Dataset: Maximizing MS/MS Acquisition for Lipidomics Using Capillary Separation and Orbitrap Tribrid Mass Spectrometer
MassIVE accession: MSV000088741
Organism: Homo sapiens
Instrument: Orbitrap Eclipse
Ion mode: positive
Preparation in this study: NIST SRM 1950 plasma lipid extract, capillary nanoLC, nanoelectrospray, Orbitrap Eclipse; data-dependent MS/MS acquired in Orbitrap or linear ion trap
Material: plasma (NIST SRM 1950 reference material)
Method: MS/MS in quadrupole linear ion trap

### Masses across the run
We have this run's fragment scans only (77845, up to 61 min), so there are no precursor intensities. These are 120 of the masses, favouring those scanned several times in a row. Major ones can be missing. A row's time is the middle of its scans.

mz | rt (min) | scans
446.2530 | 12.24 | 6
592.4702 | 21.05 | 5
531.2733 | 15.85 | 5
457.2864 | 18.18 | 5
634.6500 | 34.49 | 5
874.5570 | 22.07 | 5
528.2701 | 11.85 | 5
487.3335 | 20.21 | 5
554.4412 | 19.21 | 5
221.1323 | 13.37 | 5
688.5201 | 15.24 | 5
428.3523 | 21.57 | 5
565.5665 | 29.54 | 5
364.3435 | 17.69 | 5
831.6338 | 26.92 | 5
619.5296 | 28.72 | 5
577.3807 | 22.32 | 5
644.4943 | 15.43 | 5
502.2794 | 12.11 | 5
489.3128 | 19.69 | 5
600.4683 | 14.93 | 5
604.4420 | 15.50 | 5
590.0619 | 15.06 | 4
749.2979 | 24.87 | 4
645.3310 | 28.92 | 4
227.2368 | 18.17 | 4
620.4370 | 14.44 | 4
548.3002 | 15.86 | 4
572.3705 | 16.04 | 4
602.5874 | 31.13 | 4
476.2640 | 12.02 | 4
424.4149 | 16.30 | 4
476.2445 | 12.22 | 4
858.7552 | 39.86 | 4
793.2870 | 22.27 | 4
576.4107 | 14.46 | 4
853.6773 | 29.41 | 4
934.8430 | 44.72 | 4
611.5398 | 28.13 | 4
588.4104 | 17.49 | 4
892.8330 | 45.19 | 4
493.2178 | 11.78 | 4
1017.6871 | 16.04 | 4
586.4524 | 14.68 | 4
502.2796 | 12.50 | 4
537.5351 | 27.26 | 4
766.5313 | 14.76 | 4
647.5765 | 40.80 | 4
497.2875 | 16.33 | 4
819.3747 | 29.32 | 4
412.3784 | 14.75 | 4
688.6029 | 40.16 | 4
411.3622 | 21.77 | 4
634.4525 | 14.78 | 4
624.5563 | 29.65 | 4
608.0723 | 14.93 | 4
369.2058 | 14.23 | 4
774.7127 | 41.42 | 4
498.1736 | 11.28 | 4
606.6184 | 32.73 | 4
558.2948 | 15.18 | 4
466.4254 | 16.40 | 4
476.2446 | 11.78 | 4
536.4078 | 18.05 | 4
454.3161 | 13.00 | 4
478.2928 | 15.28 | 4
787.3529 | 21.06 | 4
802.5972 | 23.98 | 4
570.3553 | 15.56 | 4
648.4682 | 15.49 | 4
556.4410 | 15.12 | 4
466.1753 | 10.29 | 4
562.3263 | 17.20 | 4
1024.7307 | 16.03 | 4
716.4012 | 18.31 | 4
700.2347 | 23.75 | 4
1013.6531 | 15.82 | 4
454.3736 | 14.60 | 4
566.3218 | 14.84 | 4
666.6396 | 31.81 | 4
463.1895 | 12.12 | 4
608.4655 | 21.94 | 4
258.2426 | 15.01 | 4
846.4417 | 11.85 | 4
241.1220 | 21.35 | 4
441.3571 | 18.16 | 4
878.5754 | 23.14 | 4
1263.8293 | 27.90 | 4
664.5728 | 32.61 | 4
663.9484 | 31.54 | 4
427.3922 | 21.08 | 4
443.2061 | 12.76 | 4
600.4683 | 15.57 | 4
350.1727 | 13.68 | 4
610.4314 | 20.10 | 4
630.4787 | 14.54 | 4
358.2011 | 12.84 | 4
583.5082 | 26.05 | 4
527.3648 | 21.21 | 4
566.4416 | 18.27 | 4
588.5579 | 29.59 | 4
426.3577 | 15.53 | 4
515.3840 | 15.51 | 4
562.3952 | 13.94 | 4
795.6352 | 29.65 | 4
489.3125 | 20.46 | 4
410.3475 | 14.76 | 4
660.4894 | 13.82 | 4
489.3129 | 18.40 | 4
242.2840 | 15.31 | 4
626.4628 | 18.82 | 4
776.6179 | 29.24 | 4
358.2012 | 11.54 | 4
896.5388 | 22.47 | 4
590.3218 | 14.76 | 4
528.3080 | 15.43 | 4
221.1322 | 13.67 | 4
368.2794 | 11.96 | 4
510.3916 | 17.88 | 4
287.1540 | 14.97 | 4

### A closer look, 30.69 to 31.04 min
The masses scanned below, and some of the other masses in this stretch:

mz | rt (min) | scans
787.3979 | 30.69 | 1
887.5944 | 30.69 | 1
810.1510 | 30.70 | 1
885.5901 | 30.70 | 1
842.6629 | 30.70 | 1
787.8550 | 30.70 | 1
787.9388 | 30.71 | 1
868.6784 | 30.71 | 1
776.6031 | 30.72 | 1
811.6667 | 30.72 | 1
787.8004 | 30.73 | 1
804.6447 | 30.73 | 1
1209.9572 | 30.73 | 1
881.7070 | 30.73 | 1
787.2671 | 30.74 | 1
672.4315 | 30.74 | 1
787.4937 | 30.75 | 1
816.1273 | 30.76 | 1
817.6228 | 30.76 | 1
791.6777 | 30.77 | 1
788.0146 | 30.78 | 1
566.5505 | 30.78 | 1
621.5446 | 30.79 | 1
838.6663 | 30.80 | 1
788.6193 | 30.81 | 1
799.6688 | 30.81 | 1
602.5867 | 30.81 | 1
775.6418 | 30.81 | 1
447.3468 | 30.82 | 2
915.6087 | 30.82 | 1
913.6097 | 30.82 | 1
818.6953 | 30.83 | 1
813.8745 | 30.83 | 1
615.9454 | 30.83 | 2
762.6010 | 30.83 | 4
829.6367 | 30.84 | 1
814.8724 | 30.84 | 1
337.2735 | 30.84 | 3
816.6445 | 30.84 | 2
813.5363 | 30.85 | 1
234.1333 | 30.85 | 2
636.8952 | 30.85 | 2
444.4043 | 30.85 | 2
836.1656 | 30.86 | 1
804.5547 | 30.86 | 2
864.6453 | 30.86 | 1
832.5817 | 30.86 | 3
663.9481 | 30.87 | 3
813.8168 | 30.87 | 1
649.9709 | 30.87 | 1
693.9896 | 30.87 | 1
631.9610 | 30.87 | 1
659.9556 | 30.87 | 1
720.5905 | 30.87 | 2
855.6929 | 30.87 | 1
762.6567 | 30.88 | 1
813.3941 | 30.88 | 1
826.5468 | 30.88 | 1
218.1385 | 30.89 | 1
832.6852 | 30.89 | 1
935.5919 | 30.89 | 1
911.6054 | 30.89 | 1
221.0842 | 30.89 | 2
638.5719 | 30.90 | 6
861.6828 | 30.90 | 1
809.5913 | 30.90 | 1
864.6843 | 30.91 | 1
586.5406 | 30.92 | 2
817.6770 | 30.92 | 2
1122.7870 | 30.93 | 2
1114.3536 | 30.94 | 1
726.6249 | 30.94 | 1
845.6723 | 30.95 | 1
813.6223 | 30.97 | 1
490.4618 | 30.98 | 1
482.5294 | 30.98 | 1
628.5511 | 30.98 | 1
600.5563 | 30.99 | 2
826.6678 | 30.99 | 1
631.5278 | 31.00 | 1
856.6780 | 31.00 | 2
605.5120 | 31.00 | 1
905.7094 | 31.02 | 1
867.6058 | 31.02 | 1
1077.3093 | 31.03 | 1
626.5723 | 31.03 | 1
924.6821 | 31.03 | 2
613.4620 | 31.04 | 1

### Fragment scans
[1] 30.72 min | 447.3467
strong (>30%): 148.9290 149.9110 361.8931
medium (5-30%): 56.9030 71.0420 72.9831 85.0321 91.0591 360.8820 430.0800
Tentative composition C28H47O4+. Some main peaks are unassigned, so the spectrum may be mixed.

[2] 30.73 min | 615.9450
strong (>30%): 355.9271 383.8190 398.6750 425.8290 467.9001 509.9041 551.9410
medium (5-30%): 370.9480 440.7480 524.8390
Reads as inorganic or metal-containing ion.

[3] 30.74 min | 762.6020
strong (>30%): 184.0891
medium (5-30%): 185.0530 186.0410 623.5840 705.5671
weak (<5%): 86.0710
Tentative composition C42H85NO8P+. This scan alone may not settle the call.

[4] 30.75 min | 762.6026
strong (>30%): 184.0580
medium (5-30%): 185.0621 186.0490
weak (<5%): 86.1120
Tentative composition C42H85NO8P+. This scan alone may not settle the call.

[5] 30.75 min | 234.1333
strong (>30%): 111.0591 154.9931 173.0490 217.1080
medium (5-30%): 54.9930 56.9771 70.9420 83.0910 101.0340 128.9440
Tentative composition C10H20NO5+. This scan alone may not settle the call. Some main peaks are unassigned, so the spectrum may be mixed.

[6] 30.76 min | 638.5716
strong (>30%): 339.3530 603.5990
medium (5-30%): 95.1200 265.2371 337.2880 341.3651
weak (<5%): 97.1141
Tentative composition C39H76NO5+. This scan alone may not settle the call. Some main peaks are unassigned, so the spectrum may be mixed.

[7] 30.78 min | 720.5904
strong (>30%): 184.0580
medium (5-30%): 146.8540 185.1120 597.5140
Tentative composition C40H83NO7P+. This scan alone may not settle the call.

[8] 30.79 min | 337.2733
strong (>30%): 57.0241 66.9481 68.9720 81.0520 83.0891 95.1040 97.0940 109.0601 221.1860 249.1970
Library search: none. No formula scored well.

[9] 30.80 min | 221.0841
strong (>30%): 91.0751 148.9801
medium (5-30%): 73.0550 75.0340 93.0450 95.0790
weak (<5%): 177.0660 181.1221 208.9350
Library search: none. No formula scored well.

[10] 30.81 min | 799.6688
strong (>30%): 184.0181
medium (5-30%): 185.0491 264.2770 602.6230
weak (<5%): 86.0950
Tentative composition C46H92N2O6P+.

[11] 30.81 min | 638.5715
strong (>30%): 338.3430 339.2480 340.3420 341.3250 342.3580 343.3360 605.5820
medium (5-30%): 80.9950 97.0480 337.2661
Tentative composition C39H76NO5+. Some main peaks are unassigned, so the spectrum may be mixed.

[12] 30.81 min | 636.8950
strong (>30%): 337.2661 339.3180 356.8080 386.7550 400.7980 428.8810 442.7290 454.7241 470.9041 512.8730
Reads as inorganic or metal-containing ion.

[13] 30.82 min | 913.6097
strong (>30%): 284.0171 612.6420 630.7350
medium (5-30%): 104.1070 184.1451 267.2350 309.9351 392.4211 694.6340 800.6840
Tentative composition C52H91KO8P+. This ion alone may not settle the call.

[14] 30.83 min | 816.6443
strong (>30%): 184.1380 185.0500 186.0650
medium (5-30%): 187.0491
Tentative composition C46H91NO8P+. This scan alone may not settle the call.

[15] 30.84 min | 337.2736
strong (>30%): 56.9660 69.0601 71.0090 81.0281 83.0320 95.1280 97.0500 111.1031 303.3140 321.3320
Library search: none. No formula scored well.

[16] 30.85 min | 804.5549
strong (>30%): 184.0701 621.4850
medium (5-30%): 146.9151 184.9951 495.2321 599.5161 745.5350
Ion formula C46H79NO8P+; adduct and structure open.

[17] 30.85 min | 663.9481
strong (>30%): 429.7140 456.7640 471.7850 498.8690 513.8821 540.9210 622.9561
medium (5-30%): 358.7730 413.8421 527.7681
Reads as inorganic or metal-containing ion.

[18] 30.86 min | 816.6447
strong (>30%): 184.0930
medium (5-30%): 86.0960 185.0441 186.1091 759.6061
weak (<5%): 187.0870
Tentative composition C46H91NO8P+. This scan alone may not settle the call.

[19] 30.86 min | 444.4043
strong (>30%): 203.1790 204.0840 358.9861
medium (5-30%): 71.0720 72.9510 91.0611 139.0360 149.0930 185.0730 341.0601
Tentative composition C26H54NO4+. Some main peaks are unassigned, so the spectrum may be mixed.

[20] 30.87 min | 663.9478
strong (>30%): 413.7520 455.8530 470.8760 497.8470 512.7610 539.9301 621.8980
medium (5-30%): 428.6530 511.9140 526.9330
Reads as inorganic or metal-containing ion.

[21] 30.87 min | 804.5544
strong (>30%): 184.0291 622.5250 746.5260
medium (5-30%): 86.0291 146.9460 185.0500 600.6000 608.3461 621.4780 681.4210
Ion formula C46H79NO8P+; adduct and structure open. This scan alone may not settle the call.

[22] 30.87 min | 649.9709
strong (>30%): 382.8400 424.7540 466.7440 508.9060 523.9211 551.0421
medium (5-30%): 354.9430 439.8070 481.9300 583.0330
Reads as inorganic or metal-containing ion.

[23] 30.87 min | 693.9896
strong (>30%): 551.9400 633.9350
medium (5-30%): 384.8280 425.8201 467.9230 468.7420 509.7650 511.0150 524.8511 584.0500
Reads as inorganic or metal-containing ion.

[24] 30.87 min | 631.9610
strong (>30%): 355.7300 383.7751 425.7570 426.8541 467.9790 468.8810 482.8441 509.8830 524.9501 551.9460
Reads as inorganic or metal-containing ion.

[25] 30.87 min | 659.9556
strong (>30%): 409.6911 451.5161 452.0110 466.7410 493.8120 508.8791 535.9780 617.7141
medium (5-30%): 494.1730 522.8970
Reads as inorganic or metal-containing ion.

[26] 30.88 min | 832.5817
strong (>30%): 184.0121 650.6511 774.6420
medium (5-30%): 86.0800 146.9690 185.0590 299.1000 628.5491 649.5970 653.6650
Tentative composition C48H83NO8P+. This scan alone may not settle the call. Some main peaks are unassigned, so the spectrum may be mixed.

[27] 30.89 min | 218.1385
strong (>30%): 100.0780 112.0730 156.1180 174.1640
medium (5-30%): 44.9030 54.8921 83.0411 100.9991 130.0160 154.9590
Tentative composition C10H20NO4+. Some main peaks are unassigned, so the spectrum may be mixed.

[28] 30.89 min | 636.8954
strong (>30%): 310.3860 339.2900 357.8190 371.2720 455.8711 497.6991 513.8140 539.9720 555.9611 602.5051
Reads as inorganic or metal-containing ion.

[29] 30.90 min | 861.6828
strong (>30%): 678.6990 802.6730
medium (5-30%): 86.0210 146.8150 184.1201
Probably SM 44:3;O2, C49H95N2O6P, as [M+Na]+. This ion alone may not settle the call.
Annotated peaks:
86.0210 CH5NNaO2+

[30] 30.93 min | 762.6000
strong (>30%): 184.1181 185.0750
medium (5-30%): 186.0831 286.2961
Tentative composition C42H85NO8P+. Some main peaks are unassigned, so the spectrum may be mixed.

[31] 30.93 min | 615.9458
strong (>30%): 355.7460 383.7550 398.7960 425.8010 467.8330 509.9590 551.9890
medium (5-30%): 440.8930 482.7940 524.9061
Reads as inorganic or metal-containing ion.

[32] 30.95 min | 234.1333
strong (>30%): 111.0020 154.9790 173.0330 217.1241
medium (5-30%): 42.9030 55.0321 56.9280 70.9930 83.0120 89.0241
Tentative composition C10H20NO5+. This scan alone may not settle the call. Some main peaks are unassigned, so the spectrum may be mixed.

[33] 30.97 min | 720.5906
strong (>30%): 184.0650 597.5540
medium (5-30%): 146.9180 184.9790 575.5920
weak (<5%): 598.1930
Tentatively the lipid PA O-37:1 (C40H79O7P, [M+NH4]+).

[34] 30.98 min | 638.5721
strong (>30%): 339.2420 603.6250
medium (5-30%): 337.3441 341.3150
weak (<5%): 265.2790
Tentative composition C39H76NO5+. This scan alone may not settle the call.

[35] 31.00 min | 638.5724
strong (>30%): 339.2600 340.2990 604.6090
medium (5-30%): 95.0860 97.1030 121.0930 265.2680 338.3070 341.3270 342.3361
Tentative composition C39H76NO5+. Some main peaks are unassigned, so the spectrum may be mixed.

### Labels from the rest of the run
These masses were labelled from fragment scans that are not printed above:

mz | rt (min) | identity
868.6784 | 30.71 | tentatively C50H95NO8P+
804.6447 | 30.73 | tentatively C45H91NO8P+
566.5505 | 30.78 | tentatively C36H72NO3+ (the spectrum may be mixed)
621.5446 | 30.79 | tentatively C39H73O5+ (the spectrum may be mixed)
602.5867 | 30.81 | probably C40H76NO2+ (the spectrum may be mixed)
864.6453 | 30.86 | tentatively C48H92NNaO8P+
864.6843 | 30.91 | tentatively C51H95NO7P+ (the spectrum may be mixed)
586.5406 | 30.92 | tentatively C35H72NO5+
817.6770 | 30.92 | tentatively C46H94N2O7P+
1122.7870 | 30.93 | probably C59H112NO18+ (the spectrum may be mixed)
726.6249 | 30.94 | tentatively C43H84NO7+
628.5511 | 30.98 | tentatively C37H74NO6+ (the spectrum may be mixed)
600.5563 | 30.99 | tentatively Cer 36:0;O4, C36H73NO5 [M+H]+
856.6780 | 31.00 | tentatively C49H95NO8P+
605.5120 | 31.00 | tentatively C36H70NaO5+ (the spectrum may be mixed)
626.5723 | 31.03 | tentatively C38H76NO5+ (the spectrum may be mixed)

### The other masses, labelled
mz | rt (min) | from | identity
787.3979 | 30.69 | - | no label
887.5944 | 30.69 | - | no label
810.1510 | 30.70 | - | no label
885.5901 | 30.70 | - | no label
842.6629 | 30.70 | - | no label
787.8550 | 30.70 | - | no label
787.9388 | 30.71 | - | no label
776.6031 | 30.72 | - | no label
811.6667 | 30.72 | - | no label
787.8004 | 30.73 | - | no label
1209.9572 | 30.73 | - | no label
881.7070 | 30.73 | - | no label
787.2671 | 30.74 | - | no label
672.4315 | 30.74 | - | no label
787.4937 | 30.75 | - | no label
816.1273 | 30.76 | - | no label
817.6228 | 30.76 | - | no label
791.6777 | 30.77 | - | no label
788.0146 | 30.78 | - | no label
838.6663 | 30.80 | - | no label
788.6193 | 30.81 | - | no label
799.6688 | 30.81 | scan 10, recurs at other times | tentatively C46H92N2O6P+ (perhaps background, or a peak's tail)
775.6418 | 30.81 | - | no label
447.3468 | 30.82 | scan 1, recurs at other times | tentatively C28H47O4+ (the spectrum may be mixed) (perhaps background, or a peak's tail)
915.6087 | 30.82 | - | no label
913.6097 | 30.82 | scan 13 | tentatively C52H91KO8P+
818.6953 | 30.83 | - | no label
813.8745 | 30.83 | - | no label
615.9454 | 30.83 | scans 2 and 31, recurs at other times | probably an inorganic or metal-containing ion (perhaps background, or a peak's tail)
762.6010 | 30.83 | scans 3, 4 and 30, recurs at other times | tentatively C42H85NO8P+ (perhaps background, or a peak's tail)
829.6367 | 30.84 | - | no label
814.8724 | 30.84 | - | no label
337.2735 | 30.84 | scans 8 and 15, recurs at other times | no label (perhaps background, or a peak's tail)
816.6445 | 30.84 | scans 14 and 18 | tentatively C46H91NO8P+
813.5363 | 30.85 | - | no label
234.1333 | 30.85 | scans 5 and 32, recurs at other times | tentatively C10H20NO5+ (the spectrum may be mixed) (perhaps background, or a peak's tail)
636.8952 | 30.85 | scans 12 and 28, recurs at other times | probably an inorganic or metal-containing ion (perhaps background, or a peak's tail)
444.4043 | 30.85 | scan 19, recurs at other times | tentatively C26H54NO4+ (the spectrum may be mixed) (perhaps background, or a peak's tail)
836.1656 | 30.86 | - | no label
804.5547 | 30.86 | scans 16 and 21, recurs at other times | probably C46H79NO8P+ (perhaps background, or a peak's tail)
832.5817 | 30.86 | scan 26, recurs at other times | tentatively C48H83NO8P+ (the spectrum may be mixed) (perhaps background, or a peak's tail)
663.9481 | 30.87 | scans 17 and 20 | probably an inorganic or metal-containing ion
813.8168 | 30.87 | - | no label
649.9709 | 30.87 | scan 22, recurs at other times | probably an inorganic or metal-containing ion (perhaps background, or a peak's tail)
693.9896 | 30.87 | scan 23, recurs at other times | probably an inorganic or metal-containing ion (perhaps background, or a peak's tail)
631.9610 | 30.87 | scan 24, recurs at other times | probably an inorganic or metal-containing ion (perhaps background, or a peak's tail)
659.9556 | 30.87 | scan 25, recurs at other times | probably an inorganic or metal-containing ion (perhaps background, or a peak's tail)
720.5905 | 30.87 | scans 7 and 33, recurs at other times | tentatively PA O-37:1, C40H79O7P [M+NH4]+ (perhaps background, or a peak's tail)
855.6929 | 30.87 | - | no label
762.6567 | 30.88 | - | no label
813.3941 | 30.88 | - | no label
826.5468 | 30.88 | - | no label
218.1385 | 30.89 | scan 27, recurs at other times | tentatively C10H20NO4+ (the spectrum may be mixed) (perhaps background, or a peak's tail)
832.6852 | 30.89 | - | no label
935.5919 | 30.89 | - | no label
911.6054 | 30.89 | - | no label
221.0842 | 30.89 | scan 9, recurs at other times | no label (perhaps background, or a peak's tail)
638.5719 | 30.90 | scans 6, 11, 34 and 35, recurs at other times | tentatively C39H76NO5+ (the spectrum may be mixed) (perhaps background, or a peak's tail)
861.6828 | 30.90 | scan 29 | likely SM 44:3;O2, C49H95N2O6P [M+Na]+
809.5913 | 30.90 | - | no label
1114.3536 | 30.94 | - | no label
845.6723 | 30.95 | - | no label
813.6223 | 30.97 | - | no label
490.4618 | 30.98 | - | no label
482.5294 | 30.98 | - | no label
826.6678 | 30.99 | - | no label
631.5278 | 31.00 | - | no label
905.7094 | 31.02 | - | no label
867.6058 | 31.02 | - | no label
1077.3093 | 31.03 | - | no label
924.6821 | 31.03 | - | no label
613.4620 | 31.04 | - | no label